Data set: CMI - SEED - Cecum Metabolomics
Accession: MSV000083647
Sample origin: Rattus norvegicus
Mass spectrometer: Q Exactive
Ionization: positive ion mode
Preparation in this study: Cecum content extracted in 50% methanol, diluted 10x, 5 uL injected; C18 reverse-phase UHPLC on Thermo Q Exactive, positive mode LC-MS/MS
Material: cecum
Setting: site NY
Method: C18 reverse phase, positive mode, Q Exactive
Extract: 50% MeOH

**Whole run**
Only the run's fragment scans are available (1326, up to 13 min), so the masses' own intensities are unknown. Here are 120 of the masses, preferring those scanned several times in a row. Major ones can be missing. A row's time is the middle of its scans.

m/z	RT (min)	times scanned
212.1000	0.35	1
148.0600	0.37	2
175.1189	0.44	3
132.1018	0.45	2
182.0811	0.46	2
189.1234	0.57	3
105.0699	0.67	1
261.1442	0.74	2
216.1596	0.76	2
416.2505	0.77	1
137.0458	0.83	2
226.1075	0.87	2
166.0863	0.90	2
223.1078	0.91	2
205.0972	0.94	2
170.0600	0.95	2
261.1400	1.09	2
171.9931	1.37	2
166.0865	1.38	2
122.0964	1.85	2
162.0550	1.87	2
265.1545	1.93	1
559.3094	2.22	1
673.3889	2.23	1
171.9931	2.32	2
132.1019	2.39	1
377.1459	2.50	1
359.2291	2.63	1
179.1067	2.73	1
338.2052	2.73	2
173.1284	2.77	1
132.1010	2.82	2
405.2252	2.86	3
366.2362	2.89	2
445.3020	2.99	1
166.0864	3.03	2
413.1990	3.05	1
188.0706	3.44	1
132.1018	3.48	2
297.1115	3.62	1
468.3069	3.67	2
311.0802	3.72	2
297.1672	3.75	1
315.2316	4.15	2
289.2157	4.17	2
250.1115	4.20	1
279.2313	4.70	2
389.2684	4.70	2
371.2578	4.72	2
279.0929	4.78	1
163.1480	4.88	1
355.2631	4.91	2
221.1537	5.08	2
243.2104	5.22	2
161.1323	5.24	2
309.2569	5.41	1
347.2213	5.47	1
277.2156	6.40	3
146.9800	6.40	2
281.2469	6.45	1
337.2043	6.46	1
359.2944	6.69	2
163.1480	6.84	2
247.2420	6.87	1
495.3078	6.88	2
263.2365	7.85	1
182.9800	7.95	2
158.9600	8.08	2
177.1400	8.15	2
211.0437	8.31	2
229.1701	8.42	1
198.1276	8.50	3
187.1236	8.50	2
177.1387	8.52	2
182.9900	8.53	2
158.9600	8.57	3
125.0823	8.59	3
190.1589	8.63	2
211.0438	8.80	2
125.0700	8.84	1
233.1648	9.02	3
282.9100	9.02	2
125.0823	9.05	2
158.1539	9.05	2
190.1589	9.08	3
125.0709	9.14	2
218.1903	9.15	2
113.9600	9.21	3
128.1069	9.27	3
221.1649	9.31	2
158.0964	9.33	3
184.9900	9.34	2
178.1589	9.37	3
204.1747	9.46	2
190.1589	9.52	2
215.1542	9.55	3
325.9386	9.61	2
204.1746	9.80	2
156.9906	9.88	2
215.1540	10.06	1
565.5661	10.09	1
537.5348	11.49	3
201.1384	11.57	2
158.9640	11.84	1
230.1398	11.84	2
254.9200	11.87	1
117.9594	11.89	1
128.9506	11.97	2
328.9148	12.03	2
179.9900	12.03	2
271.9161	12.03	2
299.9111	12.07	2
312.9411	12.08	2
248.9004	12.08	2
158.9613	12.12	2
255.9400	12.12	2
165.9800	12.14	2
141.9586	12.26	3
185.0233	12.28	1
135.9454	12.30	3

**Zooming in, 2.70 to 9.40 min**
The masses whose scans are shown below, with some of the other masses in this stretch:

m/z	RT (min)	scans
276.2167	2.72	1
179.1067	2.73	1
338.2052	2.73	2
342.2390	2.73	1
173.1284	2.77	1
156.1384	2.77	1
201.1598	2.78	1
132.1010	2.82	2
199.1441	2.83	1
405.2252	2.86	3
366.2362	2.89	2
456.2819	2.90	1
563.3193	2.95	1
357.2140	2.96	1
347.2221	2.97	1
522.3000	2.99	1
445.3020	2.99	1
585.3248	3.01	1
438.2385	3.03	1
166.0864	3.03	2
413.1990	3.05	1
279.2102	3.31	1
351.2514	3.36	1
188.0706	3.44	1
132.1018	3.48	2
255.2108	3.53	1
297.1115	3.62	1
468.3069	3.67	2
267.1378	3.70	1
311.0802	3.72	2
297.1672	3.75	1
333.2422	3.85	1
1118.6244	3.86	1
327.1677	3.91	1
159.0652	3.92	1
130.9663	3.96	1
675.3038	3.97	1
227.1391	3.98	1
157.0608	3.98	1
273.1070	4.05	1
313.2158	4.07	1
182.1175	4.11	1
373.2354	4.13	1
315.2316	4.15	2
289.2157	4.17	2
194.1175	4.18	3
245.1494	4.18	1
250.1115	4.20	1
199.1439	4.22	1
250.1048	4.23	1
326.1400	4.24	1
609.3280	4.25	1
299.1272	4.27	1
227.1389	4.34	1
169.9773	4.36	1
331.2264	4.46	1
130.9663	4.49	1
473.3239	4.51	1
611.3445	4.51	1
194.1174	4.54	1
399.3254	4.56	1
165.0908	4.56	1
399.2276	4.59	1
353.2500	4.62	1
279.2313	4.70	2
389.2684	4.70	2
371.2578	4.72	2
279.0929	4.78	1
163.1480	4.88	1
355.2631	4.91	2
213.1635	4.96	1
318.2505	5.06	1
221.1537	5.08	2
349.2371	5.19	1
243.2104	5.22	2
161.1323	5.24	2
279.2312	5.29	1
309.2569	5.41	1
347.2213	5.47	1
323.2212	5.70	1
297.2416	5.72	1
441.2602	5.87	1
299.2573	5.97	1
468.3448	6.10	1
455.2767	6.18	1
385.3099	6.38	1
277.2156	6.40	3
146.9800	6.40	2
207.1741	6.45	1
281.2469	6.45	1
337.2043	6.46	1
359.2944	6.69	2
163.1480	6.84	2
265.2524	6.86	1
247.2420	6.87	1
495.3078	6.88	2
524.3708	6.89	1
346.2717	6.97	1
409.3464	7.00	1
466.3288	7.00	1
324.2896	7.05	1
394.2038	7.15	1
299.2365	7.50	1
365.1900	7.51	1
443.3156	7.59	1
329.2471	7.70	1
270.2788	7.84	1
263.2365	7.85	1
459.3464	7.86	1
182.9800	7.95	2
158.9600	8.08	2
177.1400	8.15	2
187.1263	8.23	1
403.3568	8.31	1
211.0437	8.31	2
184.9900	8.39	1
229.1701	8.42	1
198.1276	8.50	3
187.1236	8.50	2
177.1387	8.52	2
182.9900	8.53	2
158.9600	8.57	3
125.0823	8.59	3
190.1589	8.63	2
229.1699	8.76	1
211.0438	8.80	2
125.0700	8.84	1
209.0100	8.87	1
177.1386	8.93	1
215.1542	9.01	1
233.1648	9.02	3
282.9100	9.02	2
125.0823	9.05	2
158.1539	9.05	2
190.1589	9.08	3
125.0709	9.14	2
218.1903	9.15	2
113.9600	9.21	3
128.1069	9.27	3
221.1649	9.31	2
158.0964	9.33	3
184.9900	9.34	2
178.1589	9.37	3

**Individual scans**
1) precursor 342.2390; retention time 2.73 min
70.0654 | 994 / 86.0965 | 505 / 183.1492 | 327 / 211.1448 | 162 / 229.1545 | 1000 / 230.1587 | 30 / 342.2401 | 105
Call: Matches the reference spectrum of diprotin A. Formula C17H31N3O4, ion [M+H]+, structure C1CC(C(=O)NC(C(=O)O)C(C)CC)N(C(=O)C(N)C(C)CC)C1. Stereochemistry is not determined.
Assigned peaks:
- 342.2401 C17H32N3O4+ (precursor)
- 229.1545 C11H21N2O3+
- 211.1448 C11H19N2O2+
- 183.1492 C10H19N2O+
- 86.0965 C5H12N+
- 70.0654 C4H8N+

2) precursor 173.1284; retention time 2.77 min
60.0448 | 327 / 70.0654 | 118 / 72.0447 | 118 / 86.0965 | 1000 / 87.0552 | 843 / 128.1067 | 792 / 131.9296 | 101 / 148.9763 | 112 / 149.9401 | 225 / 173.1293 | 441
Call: Composition C8H17N2O2+; not identified further. Estimated probability 1.00.
Assigned peaks:
- 173.1293 C8H17N2O2+ (precursor)
- 128.1067 C7H14NO+ (CH3NO lost)
- 87.0552 C3H7N2O+ (C5H10O lost)
- 86.0965 C5H12N+ (C3H5NO2 lost)
- 72.0447 C3H6NO+
- 70.0654 C4H8N+
- 60.0448 C2H6NO+

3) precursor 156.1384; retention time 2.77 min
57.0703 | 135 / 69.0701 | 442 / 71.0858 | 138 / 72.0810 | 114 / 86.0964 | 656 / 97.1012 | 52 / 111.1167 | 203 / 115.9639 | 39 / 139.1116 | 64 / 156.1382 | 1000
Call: Composition C9H18NO+; not identified further. Estimated probability 1.00.
Assigned peaks:
- 156.1382 C9H18NO+ (precursor)
- 139.1116 C9H15O+ (NH3 lost)
- 111.1167 C8H15+ (CH3NO lost)
- 97.1012 C7H13+ (C2H5NO lost)
- 86.0964 C5H12N+ (C4H6O lost)
- 72.0810 C4H10N+ (C5H8O lost)
- 71.0858 C5H11+ (C4H7NO lost)
- 69.0701 C5H9+ (C4H9NO lost)
- 57.0703 C4H9+ (C5H9NO lost)

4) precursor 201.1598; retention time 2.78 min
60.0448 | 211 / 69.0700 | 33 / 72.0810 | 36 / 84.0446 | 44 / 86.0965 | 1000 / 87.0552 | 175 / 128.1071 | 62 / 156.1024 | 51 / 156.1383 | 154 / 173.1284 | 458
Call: Composition C10H21N2O2+; not identified further. Estimated probability 0.98.
Assigned peaks:
- 173.1284 C8H17N2O2+ (C2H4 lost)
- 156.1383 C9H18NO+ (CH3NO lost)
- 156.1024 C8H14NO2+ (C2H7N lost)
- 128.1071 C7H14NO+ (C3H7NO lost)
- 87.0552 C3H7N2O+
- 86.0965 C5H12N+
- 84.0446 C4H6NO+
- 60.0448 C2H6NO+

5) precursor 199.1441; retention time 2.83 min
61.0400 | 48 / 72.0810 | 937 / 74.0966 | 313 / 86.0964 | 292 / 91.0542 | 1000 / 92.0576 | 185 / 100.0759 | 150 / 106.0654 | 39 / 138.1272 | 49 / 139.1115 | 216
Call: Composition C10H19N2O2+; not identified further. Estimated probability 0.92.
Assigned peaks:
- 139.1115 C9H15O+ (CH4N2O lost)
- 138.1272 C9H16N+ (CH3NO2 lost)
- 100.0759 C5H10NO+ (C5H9NO lost)
- 91.0542 C7H7+
- 86.0964 C5H12N+
- 74.0966 C4H12N+
- 72.0810 C4H10N+

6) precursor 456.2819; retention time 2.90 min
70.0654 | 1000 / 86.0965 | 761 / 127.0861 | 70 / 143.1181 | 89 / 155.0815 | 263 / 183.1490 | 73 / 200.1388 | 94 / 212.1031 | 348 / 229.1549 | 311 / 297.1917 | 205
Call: C21H38N5O6+; most likely C21H37N5O6 as [M+H]+. No structure assigned. Estimated probability 0.97.
Assigned peaks:
- 297.1917 C14H25N4O3+
- 229.1549 C11H21N2O3+
- 212.1031 C9H14N3O3+
- 200.1388 C9H18N3O2+
- 183.1490 C10H19N2O+
- 155.0815 C7H11N2O2+
- 143.1181 C7H15N2O+
- 127.0861 C6H11N2O+
- 86.0965 C5H12N+
- 70.0654 C4H8N+

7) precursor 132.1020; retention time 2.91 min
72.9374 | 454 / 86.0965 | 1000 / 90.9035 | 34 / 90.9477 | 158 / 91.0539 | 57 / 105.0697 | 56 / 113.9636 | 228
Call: C6H14NO2+; most likely C6H13NO2 as [M+H]+. No structure assigned. Estimated probability 0.95.
Assigned peaks:
- 86.0965 C5H12N+ (CH2O2 lost)
Possible structures for C6H13NO2 [M+H]+ (probability):
- 0.49 Leucine, CC(C)CC(N)C(=O)O
- 0.06 Isoleucine, CCC(C)C(N)C(=O)O
- 0.45 not listed

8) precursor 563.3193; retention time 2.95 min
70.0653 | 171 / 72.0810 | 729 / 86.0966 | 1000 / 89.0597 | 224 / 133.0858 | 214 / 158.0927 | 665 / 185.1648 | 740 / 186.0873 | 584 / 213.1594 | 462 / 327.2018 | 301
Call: C27H43N6O7+; most likely C27H42N6O7 as [M+H]+. No structure assigned. Estimated probability 0.92.
Assigned peaks:
- 327.2018 C15H27N4O4+
- 213.1594 C11H21N2O2+
- 186.0873 C7H12N3O3+
- 185.1648 C10H21N2O+
- 158.0927 C6H12N3O2+
- 86.0966 C5H12N+
- 72.0810 C4H10N+
- 70.0653 C4H8N+

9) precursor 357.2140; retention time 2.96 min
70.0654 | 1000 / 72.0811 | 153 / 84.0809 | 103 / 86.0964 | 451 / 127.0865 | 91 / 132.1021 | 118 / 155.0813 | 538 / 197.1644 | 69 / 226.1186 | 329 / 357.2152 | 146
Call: C16H29N4O5+; most likely C16H28N4O5 as [M+H]+. No structure assigned. Estimated probability 0.98.
Assigned peaks:
- 357.2152 C16H29N4O5+ (precursor)
- 226.1186 C10H16N3O3+
- 197.1644 C11H21N2O+
- 155.0813 C7H11N2O2+
- 132.1021 C6H14NO2+
- 127.0865 C6H11N2O+
- 86.0964 C5H12N+
- 84.0809 C5H10N+
- 72.0811 C4H10N+
- 70.0654 C4H8N+
Possible structures for C16H28N4O5 [M+H]+ (probability):
- 0.12 CC(C)CC(NC(=O)C(C)NC(=O)CNC(=O)C1CCCN1)C(=O)O (in silico)
- 0.06 CCC(C)C(NC(=O)C(C)NC(=O)CNC(=O)C1CCCN1)C(=O)O (in silico)
- 0.82 not listed

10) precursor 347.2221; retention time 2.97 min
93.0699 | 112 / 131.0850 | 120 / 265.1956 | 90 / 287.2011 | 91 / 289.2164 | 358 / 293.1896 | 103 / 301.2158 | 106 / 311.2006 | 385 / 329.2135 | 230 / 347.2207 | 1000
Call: Composition C21H31O4+; not identified further. Estimated probability 1.00.
Assigned peaks:
- 347.2207 C21H31O4+ (precursor)
- 311.2006 C21H27O2+ (2 H2O lost)
- 301.2158 C20H29O2+ (CH2O2 lost)
- 293.1896 C21H25O+ (3 H2O lost)
- 289.2164 C19H29O2+ (C2H2O2 lost)
- 287.2011 C19H27O2+ (C2H4O2 lost)
- 265.1956 C20H25+
- 131.0850 C10H11+
- 93.0699 C7H9+

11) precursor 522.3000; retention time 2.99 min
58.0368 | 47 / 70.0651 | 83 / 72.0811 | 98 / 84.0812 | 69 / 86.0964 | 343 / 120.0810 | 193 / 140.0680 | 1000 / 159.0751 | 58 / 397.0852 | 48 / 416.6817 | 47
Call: Low-mass fragments fit 120.0810 C8H10N+, 86.0964 C5H12N+, 84.0812 C5H10N+, 72.0811 C4H10N+, 70.0651 C4H8N+. Commonly read as 120.0810 (phenylalanine immonium), 86.0964 (leucine or isoleucine immonium), though other structures fit.

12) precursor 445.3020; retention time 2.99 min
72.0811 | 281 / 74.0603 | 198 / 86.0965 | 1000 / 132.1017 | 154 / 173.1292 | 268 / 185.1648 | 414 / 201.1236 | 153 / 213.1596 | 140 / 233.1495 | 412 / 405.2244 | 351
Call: C21H41N4O6+; most likely C21H40N4O6 as [M+H]+. No structure assigned. Estimated probability 0.96.
Assigned peaks:
- 233.1495 C10H21N2O4+
- 213.1596 C11H21N2O2+
- 201.1236 C9H17N2O3+
- 185.1648 C10H21N2O+
- 173.1292 C8H17N2O2+
- 132.1017 C6H14NO2+
- 86.0965 C5H12N+
- 74.0603 C3H8NO+
- 72.0811 C4H10N+

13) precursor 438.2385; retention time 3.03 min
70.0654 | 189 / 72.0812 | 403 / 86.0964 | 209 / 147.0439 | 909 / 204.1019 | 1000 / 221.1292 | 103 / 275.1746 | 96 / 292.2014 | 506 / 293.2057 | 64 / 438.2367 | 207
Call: [M+H]+ of C25H31N3O4. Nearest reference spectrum Dicoumaroyl Spermidine, O=C(C=Cc1ccc(O)cc1)NCCCCNCCCNC(=O)C=Cc1ccc(O)cc1; the fit is partial, so an isomer is as likely.
Assigned peaks:
- 438.2367 C25H32N3O4+ (precursor)
- 292.2014 C16H26N3O2+
- 275.1746 C16H23N2O2+
- 221.1292 C12H17N2O2+
- 204.1019 C12H14NO2+
- 147.0439 C9H7O2+
- 72.0812 C4H10N+

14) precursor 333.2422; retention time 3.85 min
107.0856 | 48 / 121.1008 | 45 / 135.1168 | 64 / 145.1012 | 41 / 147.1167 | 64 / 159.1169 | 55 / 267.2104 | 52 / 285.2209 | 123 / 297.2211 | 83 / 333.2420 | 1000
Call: Tentatively Alfaxalone, CC(=O)C1CCC2C3CCC4CC(O)CCC4(C)C3C(=O)CC12C or a related isomer (C21H32O3, [M+H]+). Estimated probability 0.63. Likely class: Steroids and steroid derivatives.
Assigned peaks:
- 333.2420 C21H33O3+ (precursor)
- 297.2211 C21H29O+ (2 H2O lost)
- 285.2209 C20H29O+ (CH4O2 lost)
- 267.2104 C20H27+
- 159.1169 C12H15+
- 147.1167 C11H15+
- 145.1012 C11H13+
- 135.1168 C10H15+
- 121.1008 C9H13+
- 107.0856 C8H11+
Possible structures for C21H32O3 [M+H]+ (probability):
- 0.47 Alfaxalone, CC(=O)C1CCC2C3CCC4CC(O)CCC4(C)C3C(=O)CC12C
- 0.06 CC(=O)C1CCC2C3CCC4CC(O)CCC4(C)C3C3OC3C12C
- 0.47 not listed

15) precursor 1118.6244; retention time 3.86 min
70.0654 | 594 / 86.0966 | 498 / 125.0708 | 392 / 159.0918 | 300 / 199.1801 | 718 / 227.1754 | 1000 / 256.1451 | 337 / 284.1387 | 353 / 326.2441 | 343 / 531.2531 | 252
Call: C56H84N11O13+; most likely C56H83N11O13 as [M+H]+. No structure assigned. Estimated probability 0.74.
Assigned peaks:
- 326.2441 C17H32N3O3+
- 284.1387 C16H18N3O2+
- 256.1451 C15H18N3O+
- 227.1754 C12H23N2O2+
- 199.1801 C11H23N2O+
- 159.0918 C10H11N2+
- 125.0708 C6H9N2O+
- 86.0966 C5H12N+
- 70.0654 C4H8N+
Possible structures for C56H83N11O13 [M+H]+ (probability):
- 0.16 CC(C)CC(N)C(=O)NC(CC(C)C)C(=O)NC(C(=O)NC(C(=O)NC(Cc1ccc(O)cc1)C(=O)N1CCCC1C(=O)NC(Cc1c[nH]c2ccccc12)C(=O)NC(C(=O)NC(CCC(N)=O)C(=O)O)C(C)O)C(C)C)C(C)C (in silico)
- 0.84 not listed

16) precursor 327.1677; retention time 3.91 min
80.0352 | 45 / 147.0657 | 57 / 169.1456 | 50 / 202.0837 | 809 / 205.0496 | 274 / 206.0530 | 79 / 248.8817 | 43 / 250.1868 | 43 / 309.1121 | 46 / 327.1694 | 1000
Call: C17H24N2NaO3+; most likely C17H24N2O3 as [M+Na]+. No structure assigned. A better scan would help confirm this. Estimated probability 0.80.
Assigned peaks:
- 327.1694 C17H24N2NaO3+ (precursor)
- 202.0837 C10H13NNaO2+

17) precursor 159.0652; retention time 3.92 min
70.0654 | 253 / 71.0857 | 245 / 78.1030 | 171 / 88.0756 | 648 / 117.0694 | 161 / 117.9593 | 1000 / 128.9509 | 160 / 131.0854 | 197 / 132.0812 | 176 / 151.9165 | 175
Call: Low-mass fragments fit 71.0857 C5H11+.

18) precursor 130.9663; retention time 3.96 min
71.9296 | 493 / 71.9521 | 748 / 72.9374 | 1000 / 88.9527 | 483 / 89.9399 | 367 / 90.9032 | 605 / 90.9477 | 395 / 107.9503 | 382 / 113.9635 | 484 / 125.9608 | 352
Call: Likely inorganic or metal-containing ion. Estimated probability 0.80.

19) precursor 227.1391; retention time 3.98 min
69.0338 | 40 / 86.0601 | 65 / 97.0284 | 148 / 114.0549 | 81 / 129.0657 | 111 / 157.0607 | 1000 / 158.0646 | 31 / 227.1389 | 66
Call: Likely pentobarbital, CCCC(C)C1(CC)C(=O)NC(=O)NC1=O (C11H18N2O3, [M+H]+). Estimated probability 0.74.
Assigned peaks:
- 227.1389 C11H19N2O3+ (precursor)
- 157.0607 C6H9N2O3+ (*C1(CC)C(=O)NC(=O)NC1=O)
- 129.0657 C5H9N2O2+ (C6H10O lost)
- 114.0549 C5H8NO2+
- 97.0284 C5H5O2+
- 86.0601 C4H8NO+
Possible structures for C11H18N2O3 [M+H]+ (probability):
- 0.74 pentobarbital, CCCC(C)C1(CC)C(=O)NC(=O)NC1=O
- 0.26 not listed

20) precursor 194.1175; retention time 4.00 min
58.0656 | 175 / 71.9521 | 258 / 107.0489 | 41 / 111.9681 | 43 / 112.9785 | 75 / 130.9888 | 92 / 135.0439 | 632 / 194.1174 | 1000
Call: C11H16NO2+; most likely C11H16NO2 as [M]+. No structure assigned. Estimated probability 0.81.
Assigned peaks:
- 194.1174 C11H16NO2+ (precursor)
- 135.0439 C8H7O2+ (C3H9N lost)
- 107.0489 C7H7O+ (C4H9NO lost)
- 58.0656 C3H8N+
Possible structures for C11H16NO2 [M]+ (probability):
- 0.48 (4-carboxyphenyl)methyl-trimethylazanium, C[N+](C)(C)Cc1ccc(C(=O)O)cc1
- 0.03 (3-carboxyphenyl)methyl-trimethylazanium, C[N+](C)(C)Cc1cccc(C(=O)O)c1
- 0.49 not listed

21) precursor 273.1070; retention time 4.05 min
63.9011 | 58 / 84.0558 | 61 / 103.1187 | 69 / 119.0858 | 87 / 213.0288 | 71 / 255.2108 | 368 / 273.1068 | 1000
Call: Low-mass fragments fit 119.0858 C9H11+, 84.0558 C3H6N3+.

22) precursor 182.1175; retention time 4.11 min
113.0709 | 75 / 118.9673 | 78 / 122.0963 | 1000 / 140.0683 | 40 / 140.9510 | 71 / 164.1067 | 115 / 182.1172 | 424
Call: C10H16NO2+; most likely C10H15NO2 as [M+H]+. No structure assigned. A better scan would help confirm this. Estimated probability 0.91.
Assigned peaks:
- 182.1172 C10H16NO2+ (precursor)
- 164.1067 C10H14NO+ (H2O lost)
- 122.0963 C8H12N+ (C2H4O2 lost)

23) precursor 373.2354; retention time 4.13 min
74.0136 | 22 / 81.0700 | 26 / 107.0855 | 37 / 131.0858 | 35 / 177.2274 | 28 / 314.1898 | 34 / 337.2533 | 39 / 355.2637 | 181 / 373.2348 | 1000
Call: Ion formula probably C21H34NaO4+. A better scan would help confirm this.

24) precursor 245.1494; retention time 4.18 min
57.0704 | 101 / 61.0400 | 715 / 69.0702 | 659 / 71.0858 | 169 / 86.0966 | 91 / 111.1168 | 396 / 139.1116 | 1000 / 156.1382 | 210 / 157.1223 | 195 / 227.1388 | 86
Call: [M+H]+ of C11H20N2O4; best candidate, uncertain: 2-(carbamoylcarbamoyl)-2-ethyl-3-methylhexanoic acid, CCCC(C)C(CC)(C(=O)O)C(=O)NC(N)=O. Estimated probability 0.67.
Assigned peaks:
- 227.1388 C11H19N2O3+ (H2O lost)
- 157.1223 C9H17O2+ (C2H4N2O2 lost)
- 156.1382 C9H18NO+ (C2H3NO3 lost)
- 139.1116 C9H15O+
- 111.1168 C8H15+
- 86.0966 C5H12N+
- 71.0858 C5H11+
- 69.0702 C5H9+
- 57.0704 C4H9+
Possible structures for C11H20N2O4 [M+H]+ (probability):
- 0.67 2-(carbamoylcarbamoyl)-2-ethyl-3-methylhexanoic acid, CCCC(C)C(CC)(C(=O)O)C(=O)NC(N)=O
- 0.33 not listed

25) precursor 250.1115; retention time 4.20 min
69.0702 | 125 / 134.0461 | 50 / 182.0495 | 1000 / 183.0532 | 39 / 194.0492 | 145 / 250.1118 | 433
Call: [M+H]+ of C11H15N5S; best candidate, uncertain: N-(3-methylbut-2-enyl)-2-methylsulfanyl-7H-purin-6-amine, CSc1nc(NCC=C(C)C)c2[nH]cnc2n1. Estimated probability 0.62.
Assigned peaks:
- 250.1118 C11H16N5S+ (precursor)
- 194.0492 C7H8N5S+ (C4H8 lost)
- 182.0495 C6H8N5S+ (C5H8 lost)
- 134.0461 C5H4N5+
- 69.0702 C5H9+
Possible structures for C11H15N5S [M+H]+ (probability):
- 0.62 N-(3-methylbut-2-enyl)-2-methylsulfanyl-7H-purin-6-amine, CSc1nc(NCC=C(C)C)c2[nH]cnc2n1
- 0.38 not listed

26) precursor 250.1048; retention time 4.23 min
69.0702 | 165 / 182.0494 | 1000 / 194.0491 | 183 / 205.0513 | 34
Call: Ion formula probably C11H17NNaO4+. Another ion of the same compound would help confirm this. Some main peaks are unassigned, so the spectrum may be mixed.

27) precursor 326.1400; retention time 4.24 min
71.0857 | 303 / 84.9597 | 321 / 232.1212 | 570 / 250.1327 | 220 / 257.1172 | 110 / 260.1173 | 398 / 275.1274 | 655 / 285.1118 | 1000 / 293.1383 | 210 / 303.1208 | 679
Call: Low-mass fragments fit 71.0857 C5H11+.

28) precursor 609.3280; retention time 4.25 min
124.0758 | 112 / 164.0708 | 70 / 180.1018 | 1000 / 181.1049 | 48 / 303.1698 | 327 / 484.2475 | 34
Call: C33H45N4O7+; most likely C33H44N4O7 as [M+H]+. No structure assigned. Estimated probability 0.87.
Assigned peaks:
- 303.1698 C17H23N2O3+
- 180.1018 C10H14NO2+
- 164.0708 C9H10NO2+
- 124.0758 C7H10NO+

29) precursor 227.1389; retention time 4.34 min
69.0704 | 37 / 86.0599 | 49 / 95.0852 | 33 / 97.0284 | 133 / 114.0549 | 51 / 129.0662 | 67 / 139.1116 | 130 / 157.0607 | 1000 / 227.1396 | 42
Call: Likely pentobarbital, CCCC(C)C1(CC)C(=O)NC(=O)NC1=O (C11H18N2O3, [M+H]+). Estimated probability 0.82.
Assigned peaks:
- 227.1396 C11H19N2O3+ (precursor)
- 157.0607 C6H9N2O3+ (*C1(CC)C(=O)NC(=O)NC1=O)
- 139.1116 C9H15O+ (C2H4N2O2 lost)
- 129.0662 C5H9N2O2+ (C6H10O lost)
- 114.0549 C5H8NO2+
- 97.0284 C5H5O2+
- 86.0599 C4H8NO+
Possible structures for C11H18N2O3 [M+H]+ (probability):
- 0.82 pentobarbital, CCCC(C)C1(CC)C(=O)NC(=O)NC1=O
- 0.04 5-ethyl-5-pentan-3-yl-1,3-diazinane-2,4,6-trione, CCC(CC)C1(CC)C(=O)NC(=O)NC1=O
- 0.03 Amobarbital, CCC1(CCC(C)C)C(=O)N=C(O)NC1=O
- 0.11 not listed

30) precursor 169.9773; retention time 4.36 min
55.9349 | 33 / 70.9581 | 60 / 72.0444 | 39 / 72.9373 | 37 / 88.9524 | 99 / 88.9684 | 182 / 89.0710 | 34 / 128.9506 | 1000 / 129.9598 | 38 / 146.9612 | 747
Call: Likely inorganic or metal-containing ion. Estimated probability 0.80.

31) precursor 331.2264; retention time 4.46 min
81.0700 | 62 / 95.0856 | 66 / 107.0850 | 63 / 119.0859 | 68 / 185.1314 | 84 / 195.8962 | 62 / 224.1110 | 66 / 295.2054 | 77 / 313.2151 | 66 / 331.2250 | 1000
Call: C21H31O3+; most likely C21H30O3 as [M+H]+. No structure assigned. Estimated probability 0.91. Likely class: Steroids and steroid derivatives.
Assigned peaks:
- 331.2250 C21H31O3+ (precursor)
- 313.2151 C21H29O2+ (H2O lost)
- 295.2054 C21H27O+ (2 H2O lost)
- 119.0859 C9H11+
- 107.0850 C8H11+
- 95.0856 C7H11+
- 81.0700 C6H9+
Possible structures (probability):
- 0.46 Bezisterim, C#CC1(O)CCC2C3C(O)C=C4CC(O)CCC4(C)C3CCC21C as [M+H]+
- 0.07 Alfadolone, CC12CC(=O)C3C(CCC4CC(O)CCC43C)C1CCC2C(=O)CO as [M+H-H2O]+
- 0.07 CC(O)C12OC1CC1C3CC4OC45CC(O)CCC5(C)C3CCC12C as [M+H-H2O]+
- 0.40 not listed

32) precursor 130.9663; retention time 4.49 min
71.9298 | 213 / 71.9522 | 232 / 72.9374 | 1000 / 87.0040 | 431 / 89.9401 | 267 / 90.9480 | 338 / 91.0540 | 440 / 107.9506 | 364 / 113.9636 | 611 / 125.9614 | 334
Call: Likely inorganic or metal-containing ion. Estimated probability 0.80.

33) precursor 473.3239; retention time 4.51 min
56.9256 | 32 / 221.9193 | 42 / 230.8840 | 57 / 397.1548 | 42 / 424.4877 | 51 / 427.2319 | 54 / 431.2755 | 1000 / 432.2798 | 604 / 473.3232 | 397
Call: Tentatively CC(C)OC(=O)CCC(C)C1CCC2C3C(O)CC4CC(O)CCC4(C)C3CC(O)C12C or a related isomer (C27H46O5, [M+Na]+). Estimated probability 0.50.
Assigned peaks:
- 473.3232 C27H46NaO5+ (precursor)
- 431.2755 C24H40NaO5+ (C3H6 lost)
Possible structures for C27H46O5 [M+Na]+ (probability):
- 0.21 CC(C)OC(=O)CCC(C)C1CCC2C3C(O)CC4CC(O)CCC4(C)C3CC(O)C12C
- 0.20 CC(C)OC(=O)CCC(C)C1CCC2C3C(O)C(O)C4CC(O)CCC4(C)C3CCC12C
- 0.04 CC(C)OC1CC2CC(O)CCC2(C)C2CC(O)C3(C)C(C(C)CCC(=O)O)CCC3C12
- 0.55 not listed

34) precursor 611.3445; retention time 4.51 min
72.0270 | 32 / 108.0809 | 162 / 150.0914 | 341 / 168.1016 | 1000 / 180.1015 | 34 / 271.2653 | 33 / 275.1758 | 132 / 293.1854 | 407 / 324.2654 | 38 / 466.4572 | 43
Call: C33H47N4O7+; most likely C33H46N4O7 as [M+H]+. No structure assigned. A better scan would help confirm this. Estimated probability 0.79.
Assigned peaks:
- 293.1854 C16H25N2O3+
- 275.1758 C16H23N2O2+
- 168.1016 C9H14NO2+
- 150.0914 C9H12NO+
- 108.0809 C7H10N+

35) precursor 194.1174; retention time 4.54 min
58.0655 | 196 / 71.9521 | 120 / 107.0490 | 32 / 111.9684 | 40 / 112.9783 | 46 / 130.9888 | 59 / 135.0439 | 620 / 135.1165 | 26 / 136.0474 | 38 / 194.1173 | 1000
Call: C11H16NO2+; most likely C11H16NO2 as [M]+. No structure assigned. Estimated probability 0.81.
Assigned peaks:
- 194.1173 C11H16NO2+ (precursor)
- 135.1165 C10H15+ (CHNO2 lost)
- 135.0439 C8H7O2+ (C3H9N lost)
- 107.0490 C7H7O+ (C4H9NO lost)
- 58.0655 C3H8N+
Possible structures for C11H16NO2 [M]+ (probability):
- 0.48 (4-carboxyphenyl)methyl-trimethylazanium, C[N+](C)(C)Cc1ccc(C(=O)O)cc1
- 0.03 (3-carboxyphenyl)methyl-trimethylazanium, C[N+](C)(C)Cc1cccc(C(=O)O)c1
- 0.49 not listed

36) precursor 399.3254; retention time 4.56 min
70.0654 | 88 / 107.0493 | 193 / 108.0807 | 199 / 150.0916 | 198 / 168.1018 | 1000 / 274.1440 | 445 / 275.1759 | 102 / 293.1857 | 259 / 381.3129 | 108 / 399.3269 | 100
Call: Composition C27H43O2+; not identified further. A better scan would help confirm this. Some main peaks are unassigned, so the spectrum may be mixed.

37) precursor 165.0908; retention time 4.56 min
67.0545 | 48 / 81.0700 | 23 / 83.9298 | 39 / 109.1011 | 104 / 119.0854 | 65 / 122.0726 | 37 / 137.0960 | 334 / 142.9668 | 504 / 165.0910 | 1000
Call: Composition C10H13O2+; not identified further.

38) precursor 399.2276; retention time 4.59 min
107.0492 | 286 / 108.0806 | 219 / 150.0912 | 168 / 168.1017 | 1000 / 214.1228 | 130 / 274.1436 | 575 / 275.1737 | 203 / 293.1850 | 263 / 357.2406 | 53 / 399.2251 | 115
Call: C23H31N2O4+; most likely C23H30N2O4 as [M+H]+. No structure assigned. Estimated probability 0.83.
Assigned peaks:
- 399.2251 C23H31N2O4+ (precursor)
- 293.1850 C16H25N2O3+
- 274.1436 C16H20NO3+
- 214.1228 C14H16NO+
- 168.1017 C9H14NO2+
- 150.0912 C9H12NO+
- 108.0806 C7H10N+
- 107.0492 C7H7O+

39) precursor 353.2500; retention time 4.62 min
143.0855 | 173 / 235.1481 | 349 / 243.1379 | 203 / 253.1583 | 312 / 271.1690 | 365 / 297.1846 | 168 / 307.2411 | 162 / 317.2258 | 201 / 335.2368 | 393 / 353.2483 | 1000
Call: Ion formula probably C24H33O2+. Estimated probability 0.80.
Assigned peaks:
- 353.2483 C24H33O2+ (precursor)
- 335.2368 C24H31O+ (H2O lost)
- 317.2258 C24H29+ (2 H2O lost)
- 307.2411 C23H31+ (CH2O2 lost)
- 297.1846 C20H25O2+ (C4H8 lost)
- 271.1690 C18H23O2+ (C6H10 lost)
- 253.1583 C18H21O+
- 243.1379 C16H19O2+
- 235.1481 C18H19+
- 143.0855 C11H11+

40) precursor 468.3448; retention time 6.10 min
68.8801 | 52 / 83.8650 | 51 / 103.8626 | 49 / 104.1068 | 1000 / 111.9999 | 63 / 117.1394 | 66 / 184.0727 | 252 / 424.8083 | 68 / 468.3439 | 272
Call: C23H51NO6P+; most likely C23H50NO6P as [M+H]+. No structure assigned. Estimated probability 0.82.
Assigned peaks:
- 468.3439 C23H51NO6P+ (precursor)
- 184.0727 C5H15NO4P+
- 104.1068 C5H14NO+
Possible structures for C23H50NO6P [M+H]+ (probability):
- 0.16 PC(O-14:0/O-1:0), CCCCCCCCCCCCCCOCC(COP(=O)([O-])OCC[N+](C)(C)C)OC
- 0.84 not listed

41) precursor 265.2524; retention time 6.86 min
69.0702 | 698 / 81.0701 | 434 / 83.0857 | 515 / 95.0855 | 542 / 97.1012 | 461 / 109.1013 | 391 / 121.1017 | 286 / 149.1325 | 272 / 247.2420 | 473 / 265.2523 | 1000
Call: C18H34O2, seen as [M+H-H2O]+: FA 18:1.
Assigned peaks:
- 265.2523 C18H33O+ (precursor)
- 247.2420 C18H31+ (H2O lost)
- 149.1325 C11H17+
- 121.1017 C9H13+
- 109.1013 C8H13+
- 97.1012 C7H13+
- 95.0855 C7H11+
- 83.0857 C6H11+
- 81.0701 C6H9+
- 69.0702 C5H9+

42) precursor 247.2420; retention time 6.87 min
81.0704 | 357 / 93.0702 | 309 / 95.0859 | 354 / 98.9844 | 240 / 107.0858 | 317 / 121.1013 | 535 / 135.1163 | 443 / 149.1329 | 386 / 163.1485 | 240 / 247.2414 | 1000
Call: Elutes with scan 41, and the two masses fit one molecule, C18H34O2, as [M+H-H2O]+ there and [M+H-2H2O]+ here. So this ion is probably C18H31+.
Assigned peaks:
- 247.2414 C18H31+ (precursor)
- 163.1485 C12H19+ (C6H12 lost)
- 149.1329 C11H17+ (C7H14 lost)
- 135.1163 C10H15+
- 121.1013 C9H13+
- 107.0858 C8H11+
- 95.0859 C7H11+
- 93.0702 C7H9+
- 81.0704 C6H9+

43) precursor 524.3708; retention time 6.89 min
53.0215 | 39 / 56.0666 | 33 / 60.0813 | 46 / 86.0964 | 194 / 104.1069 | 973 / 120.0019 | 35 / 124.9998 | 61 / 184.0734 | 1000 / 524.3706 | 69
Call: lysophosphatidylcholine; LPC 18:0; C26H54NO7P; [M+H]+. Branching and the place of the chain on the backbone are not determined.
Assigned peaks:
- 524.3706 C26H55NO7P+ (precursor)
- 184.0734 C5H15NO4P+
- 124.9998 C2H6O4P+
- 104.1069 C5H14NO+
- 86.0964 C5H12N+
- 60.0813 C3H10N+

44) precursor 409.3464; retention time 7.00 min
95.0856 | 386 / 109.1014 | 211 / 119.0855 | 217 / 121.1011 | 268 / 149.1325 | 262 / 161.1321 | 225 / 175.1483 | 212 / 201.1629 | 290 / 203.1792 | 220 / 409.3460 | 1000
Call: Composition C29H45O+; not identified further. Estimated probability 1.00.
Assigned peaks:
- 409.3460 C29H45O+ (precursor)
- 203.1792 C15H23+
- 201.1629 C15H21+
- 175.1483 C13H19+
- 161.1321 C12H17+
- 149.1325 C11H17+
- 121.1011 C9H13+
- 119.0855 C9H11+
- 109.1014 C8H13+
- 95.0856 C7H11+

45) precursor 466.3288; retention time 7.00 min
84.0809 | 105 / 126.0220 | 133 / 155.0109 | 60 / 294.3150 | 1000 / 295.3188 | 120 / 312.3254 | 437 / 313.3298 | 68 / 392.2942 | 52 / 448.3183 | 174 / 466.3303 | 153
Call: C23H49NO6P+; most likely C23H48NO6P as [M+H]+. No structure assigned. Estimated probability 0.97.
Assigned peaks:
- 466.3303 C23H49NO6P+ (precursor)
- 448.3183 C23H47NO5P+ (H2O lost)
- 312.3254 C20H42NO+
- 294.3150 C20H40N+
- 155.0109 C3H8O5P+
- 84.0809 C5H10N+
Possible structures for C23H48NO6P [M+H]+ (probability):
- 0.15 CCCCCCCCC=CCCCCCCCCNCCOP(=O)(O)OCC(O)CO (in silico)
- 0.85 not listed

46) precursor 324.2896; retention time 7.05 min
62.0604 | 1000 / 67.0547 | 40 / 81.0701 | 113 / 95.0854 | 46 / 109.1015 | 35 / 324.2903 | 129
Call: [M+H]+ of NAE 18:2, C20H37NO2. Estimated probability 0.97.
Assigned peaks:
- 324.2903 C20H38NO2+ (precursor)
- 95.0854 C7H11+
- 81.0701 C6H9+
- 62.0604 C2H8NO+

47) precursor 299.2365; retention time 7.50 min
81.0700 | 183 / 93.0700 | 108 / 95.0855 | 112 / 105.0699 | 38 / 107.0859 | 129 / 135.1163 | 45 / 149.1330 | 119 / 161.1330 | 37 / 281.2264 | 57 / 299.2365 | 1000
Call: Composition C21H31O+; not identified further. Estimated probability 1.00.
Assigned peaks:
- 299.2365 C21H31O+ (precursor)
- 281.2264 C21H29+ (H2O lost)
- 161.1330 C12H17+
- 149.1330 C11H17+
- 135.1163 C10H15+
- 107.0859 C8H11+
- 105.0699 C8H9+
- 95.0855 C7H11+
- 93.0700 C7H9+
- 81.0700 C6H9+
Possible structures (probability):
- 0.10 CC(=O)C1CCC2C3C=CC4=CCCCC4(C)C3CCC12C as [M+H]+
- 0.05 5beta-pregnan-3,20-dione, CC(=O)C1CCC2C3CCC4CC(=O)CCC4(C)C3CCC12C as [M+H-H2O]+
- 0.04 C=C1CCCCC1=CC=C1CCCC2(C)C(C(C)=O)CCC12 as [M+H]+
- 0.81 not listed

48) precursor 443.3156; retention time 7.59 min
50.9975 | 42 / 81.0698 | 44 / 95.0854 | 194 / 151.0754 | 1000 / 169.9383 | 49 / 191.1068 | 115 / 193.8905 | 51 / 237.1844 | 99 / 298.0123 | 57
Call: Composition C28H43O4+; not identified further. Estimated probability 1.00.
Assigned peaks:
- 237.1844 C15H25O2+
- 191.1068 C12H15O2+
- 151.0754 C9H11O2+
- 95.0854 C7H11+
- 81.0698 C6H9+
Possible structures for C28H42O4 [M+H]+ (probability):
- 0.14 CC(=CCCC1(C)CCc2c(C)c(O)cc(C)c2O1)CCC=C(C)CCCC(C)C(=O)O
- 0.13 COc1cc(C)c2c(c1)CCC(C)(CCC=C(C)CCC=C(C)CCCC(C)C(=O)O)O2
- 0.06 CC(=CCCC1(C)CCc2cc(O)c(C)c(C)c2O1)CCC=C(C)CCCC(C)C(=O)O (in silico)
- 0.67 not listed

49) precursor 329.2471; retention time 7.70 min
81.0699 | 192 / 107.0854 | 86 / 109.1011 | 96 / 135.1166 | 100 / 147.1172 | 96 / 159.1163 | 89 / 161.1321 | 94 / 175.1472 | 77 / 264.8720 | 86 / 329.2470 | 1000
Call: Composition C22H33O2+; not identified further. Estimated probability 1.00.
Assigned peaks:
- 329.2470 C22H33O2+ (precursor)
- 175.1472 C13H19+
- 161.1321 C12H17+
- 159.1163 C12H15+
- 147.1172 C11H15+
- 135.1166 C10H15+
- 109.1011 C8H13+
- 107.0854 C8H11+
- 81.0699 C6H9+

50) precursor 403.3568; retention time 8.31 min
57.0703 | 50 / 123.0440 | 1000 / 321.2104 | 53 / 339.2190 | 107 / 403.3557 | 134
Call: Low-mass fragments fit 123.0440 C7H7O2+, 57.0703 C4H9+.

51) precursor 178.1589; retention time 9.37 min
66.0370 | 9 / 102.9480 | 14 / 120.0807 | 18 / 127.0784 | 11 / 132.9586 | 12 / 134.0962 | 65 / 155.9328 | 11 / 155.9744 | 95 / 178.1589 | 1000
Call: Ion formula probably C12H20N+.

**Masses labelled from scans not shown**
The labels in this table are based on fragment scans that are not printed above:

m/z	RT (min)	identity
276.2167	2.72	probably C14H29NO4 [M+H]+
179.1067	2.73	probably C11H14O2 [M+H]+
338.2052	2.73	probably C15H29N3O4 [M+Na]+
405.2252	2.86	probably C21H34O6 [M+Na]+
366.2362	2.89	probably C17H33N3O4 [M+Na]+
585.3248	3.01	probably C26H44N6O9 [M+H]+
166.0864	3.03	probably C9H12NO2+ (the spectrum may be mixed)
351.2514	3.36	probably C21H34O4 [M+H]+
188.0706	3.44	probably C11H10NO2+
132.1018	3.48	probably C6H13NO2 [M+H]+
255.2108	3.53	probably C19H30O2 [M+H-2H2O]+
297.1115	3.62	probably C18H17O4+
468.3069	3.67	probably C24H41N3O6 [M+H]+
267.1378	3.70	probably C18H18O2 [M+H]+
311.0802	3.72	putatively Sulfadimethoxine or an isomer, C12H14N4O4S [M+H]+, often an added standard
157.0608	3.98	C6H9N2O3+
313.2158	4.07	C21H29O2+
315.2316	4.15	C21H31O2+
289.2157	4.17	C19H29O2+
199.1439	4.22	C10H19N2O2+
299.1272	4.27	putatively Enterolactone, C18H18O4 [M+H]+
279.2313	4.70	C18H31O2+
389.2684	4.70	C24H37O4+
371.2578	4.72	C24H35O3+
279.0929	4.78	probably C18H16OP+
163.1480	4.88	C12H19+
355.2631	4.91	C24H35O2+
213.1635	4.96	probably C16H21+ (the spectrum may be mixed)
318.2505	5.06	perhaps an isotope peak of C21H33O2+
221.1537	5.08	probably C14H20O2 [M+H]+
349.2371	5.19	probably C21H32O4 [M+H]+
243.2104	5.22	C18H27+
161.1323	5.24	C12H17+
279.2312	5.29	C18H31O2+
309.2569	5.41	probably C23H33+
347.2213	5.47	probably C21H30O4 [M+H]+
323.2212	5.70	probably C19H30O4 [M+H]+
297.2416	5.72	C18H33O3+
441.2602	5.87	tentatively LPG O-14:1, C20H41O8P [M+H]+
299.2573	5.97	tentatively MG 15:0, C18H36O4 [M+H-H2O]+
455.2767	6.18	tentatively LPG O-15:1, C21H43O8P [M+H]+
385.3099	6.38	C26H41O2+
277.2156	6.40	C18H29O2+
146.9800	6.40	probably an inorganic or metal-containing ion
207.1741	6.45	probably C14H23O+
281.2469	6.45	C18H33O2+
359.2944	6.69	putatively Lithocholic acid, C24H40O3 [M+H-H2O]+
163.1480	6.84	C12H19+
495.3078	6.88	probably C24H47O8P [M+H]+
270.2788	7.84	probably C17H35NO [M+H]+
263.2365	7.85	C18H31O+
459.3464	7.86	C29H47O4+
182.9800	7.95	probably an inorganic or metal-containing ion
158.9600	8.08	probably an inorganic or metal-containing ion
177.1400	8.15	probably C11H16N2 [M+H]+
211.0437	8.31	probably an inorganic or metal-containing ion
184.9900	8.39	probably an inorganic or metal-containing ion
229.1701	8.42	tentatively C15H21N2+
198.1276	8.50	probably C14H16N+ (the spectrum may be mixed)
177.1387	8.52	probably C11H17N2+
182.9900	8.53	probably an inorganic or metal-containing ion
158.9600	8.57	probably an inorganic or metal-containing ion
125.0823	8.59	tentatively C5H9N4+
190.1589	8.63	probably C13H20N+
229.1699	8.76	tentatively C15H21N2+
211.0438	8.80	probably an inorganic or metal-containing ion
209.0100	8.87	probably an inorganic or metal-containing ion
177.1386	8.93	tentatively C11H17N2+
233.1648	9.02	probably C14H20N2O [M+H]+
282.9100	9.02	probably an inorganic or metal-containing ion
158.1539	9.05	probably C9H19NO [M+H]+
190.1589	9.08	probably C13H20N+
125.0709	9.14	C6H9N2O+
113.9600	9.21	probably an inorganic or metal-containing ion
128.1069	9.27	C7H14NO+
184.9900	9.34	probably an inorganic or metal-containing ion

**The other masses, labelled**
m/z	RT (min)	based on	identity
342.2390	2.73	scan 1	putatively diprotin A or an isomer, C17H31N3O4 [M+H]+
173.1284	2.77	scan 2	C8H17N2O2+
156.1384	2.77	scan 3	C9H18NO+
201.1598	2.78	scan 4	C10H21N2O2+
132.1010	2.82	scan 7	probably C6H13NO2 [M+H]+
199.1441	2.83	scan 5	C10H19N2O2+
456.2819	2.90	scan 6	probably C21H37N5O6 [M+H]+
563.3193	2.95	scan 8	probably C27H42N6O7 [M+H]+
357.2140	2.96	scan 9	probably C16H28N4O5 [M+H]+
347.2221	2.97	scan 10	C21H31O4+
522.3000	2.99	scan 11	unknown
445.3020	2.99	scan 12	probably C21H40N4O6 [M+H]+
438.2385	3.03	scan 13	tentatively Dicoumaroyl Spermidine or an isomer, C25H31N3O4 [M+H]+
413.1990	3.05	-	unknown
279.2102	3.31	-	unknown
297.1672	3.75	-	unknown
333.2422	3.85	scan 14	tentatively Alfaxalone or an isomer, C21H32O3 [M+H]+
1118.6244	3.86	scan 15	probably C56H83N11O13 [M+H]+
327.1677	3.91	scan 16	probably C17H24N2O3 [M+Na]+
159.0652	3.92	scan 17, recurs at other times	unknown (perhaps background, or a peak's tail)
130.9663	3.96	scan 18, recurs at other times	probably an inorganic or metal-containing ion (perhaps background, or a peak's tail)
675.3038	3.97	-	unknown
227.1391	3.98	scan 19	likely pentobarbital, C11H18N2O3 [M+H]+
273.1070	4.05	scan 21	unknown
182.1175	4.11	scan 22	probably C10H15NO2 [M+H]+
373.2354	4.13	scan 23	tentatively C21H34NaO4+
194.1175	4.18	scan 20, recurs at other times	probably C11H16NO2 [M]+ (perhaps background, or a peak's tail)
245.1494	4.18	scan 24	tentatively 2-(carbamoylcarbamoyl)-2-ethyl-3-methylhexanoic acid, C11H20N2O4 [M+H]+
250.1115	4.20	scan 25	tentatively N-(3-methylbut-2-enyl)-2-methylsulfanyl-7H-purin-6-amine, C11H15N5S [M+H]+
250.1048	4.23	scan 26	tentatively C11H17NNaO4+ (the spectrum may be mixed)
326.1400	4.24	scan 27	unknown
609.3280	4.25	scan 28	probably C33H44N4O7 [M+H]+
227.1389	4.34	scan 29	likely pentobarbital, C11H18N2O3 [M+H]+
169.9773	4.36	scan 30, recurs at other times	probably an inorganic or metal-containing ion (perhaps background, or a peak's tail)
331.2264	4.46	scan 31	probably C21H30O3 [M+H]+
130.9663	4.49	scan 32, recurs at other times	probably an inorganic or metal-containing ion (perhaps background, or a peak's tail)
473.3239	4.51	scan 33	tentatively CC(C)OC(=O)CCC(C)C1CCC2C3C(O)CC4CC(O)CCC4(C)C3CC(O)C12C or an isomer, C27H46O5 [M+Na]+
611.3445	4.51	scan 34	probably C33H46N4O7 [M+H]+
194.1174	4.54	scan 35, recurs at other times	probably C11H16NO2 [M]+ (perhaps background, or a peak's tail)
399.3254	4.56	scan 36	probably C27H43O2+ (the spectrum may be mixed)
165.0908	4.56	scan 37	probably C10H13O2+
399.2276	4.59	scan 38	probably C23H30N2O4 [M+H]+
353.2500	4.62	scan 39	tentatively C24H33O2+
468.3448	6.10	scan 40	probably C23H50NO6P [M+H]+
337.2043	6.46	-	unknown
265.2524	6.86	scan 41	putatively FA 18:1, C18H34O2 [M+H-H2O]+
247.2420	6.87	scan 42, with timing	probably [M+H-2H2O]+ of the molecule that gives 265.2524 (putatively FA 18:1)
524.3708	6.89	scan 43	LPC 18:0, C26H54NO7P [M+H]+
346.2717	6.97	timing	probably [M+Na]+ of the molecule that gives 324.2896 (NAE 18:2)
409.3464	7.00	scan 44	C29H45O+
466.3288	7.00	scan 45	probably C23H48NO6P [M+H]+
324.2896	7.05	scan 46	NAE 18:2, C20H37NO2 [M+H]+
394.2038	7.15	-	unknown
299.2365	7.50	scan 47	C21H31O+
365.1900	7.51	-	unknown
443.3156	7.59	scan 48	C28H43O4+
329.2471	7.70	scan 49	C22H33O2+
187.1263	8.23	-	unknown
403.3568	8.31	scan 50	unknown
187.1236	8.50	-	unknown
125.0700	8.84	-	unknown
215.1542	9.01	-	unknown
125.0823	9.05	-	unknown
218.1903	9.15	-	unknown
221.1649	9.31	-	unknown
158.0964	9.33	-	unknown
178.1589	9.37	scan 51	tentatively C12H20N+

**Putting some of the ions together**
- At 6.86 min, 2 masses probably come from one molecule, putatively FA 18:1 (C18H34O2): 265.2524 [M+H-H2O]+ and 247.2420 [M+H-2H2O]+.
- At 7.05 min, 2 masses probably come from one molecule, NAE 18:2 (C20H37NO2): 324.2896 [M+H]+ and 346.2717 [M+Na]+.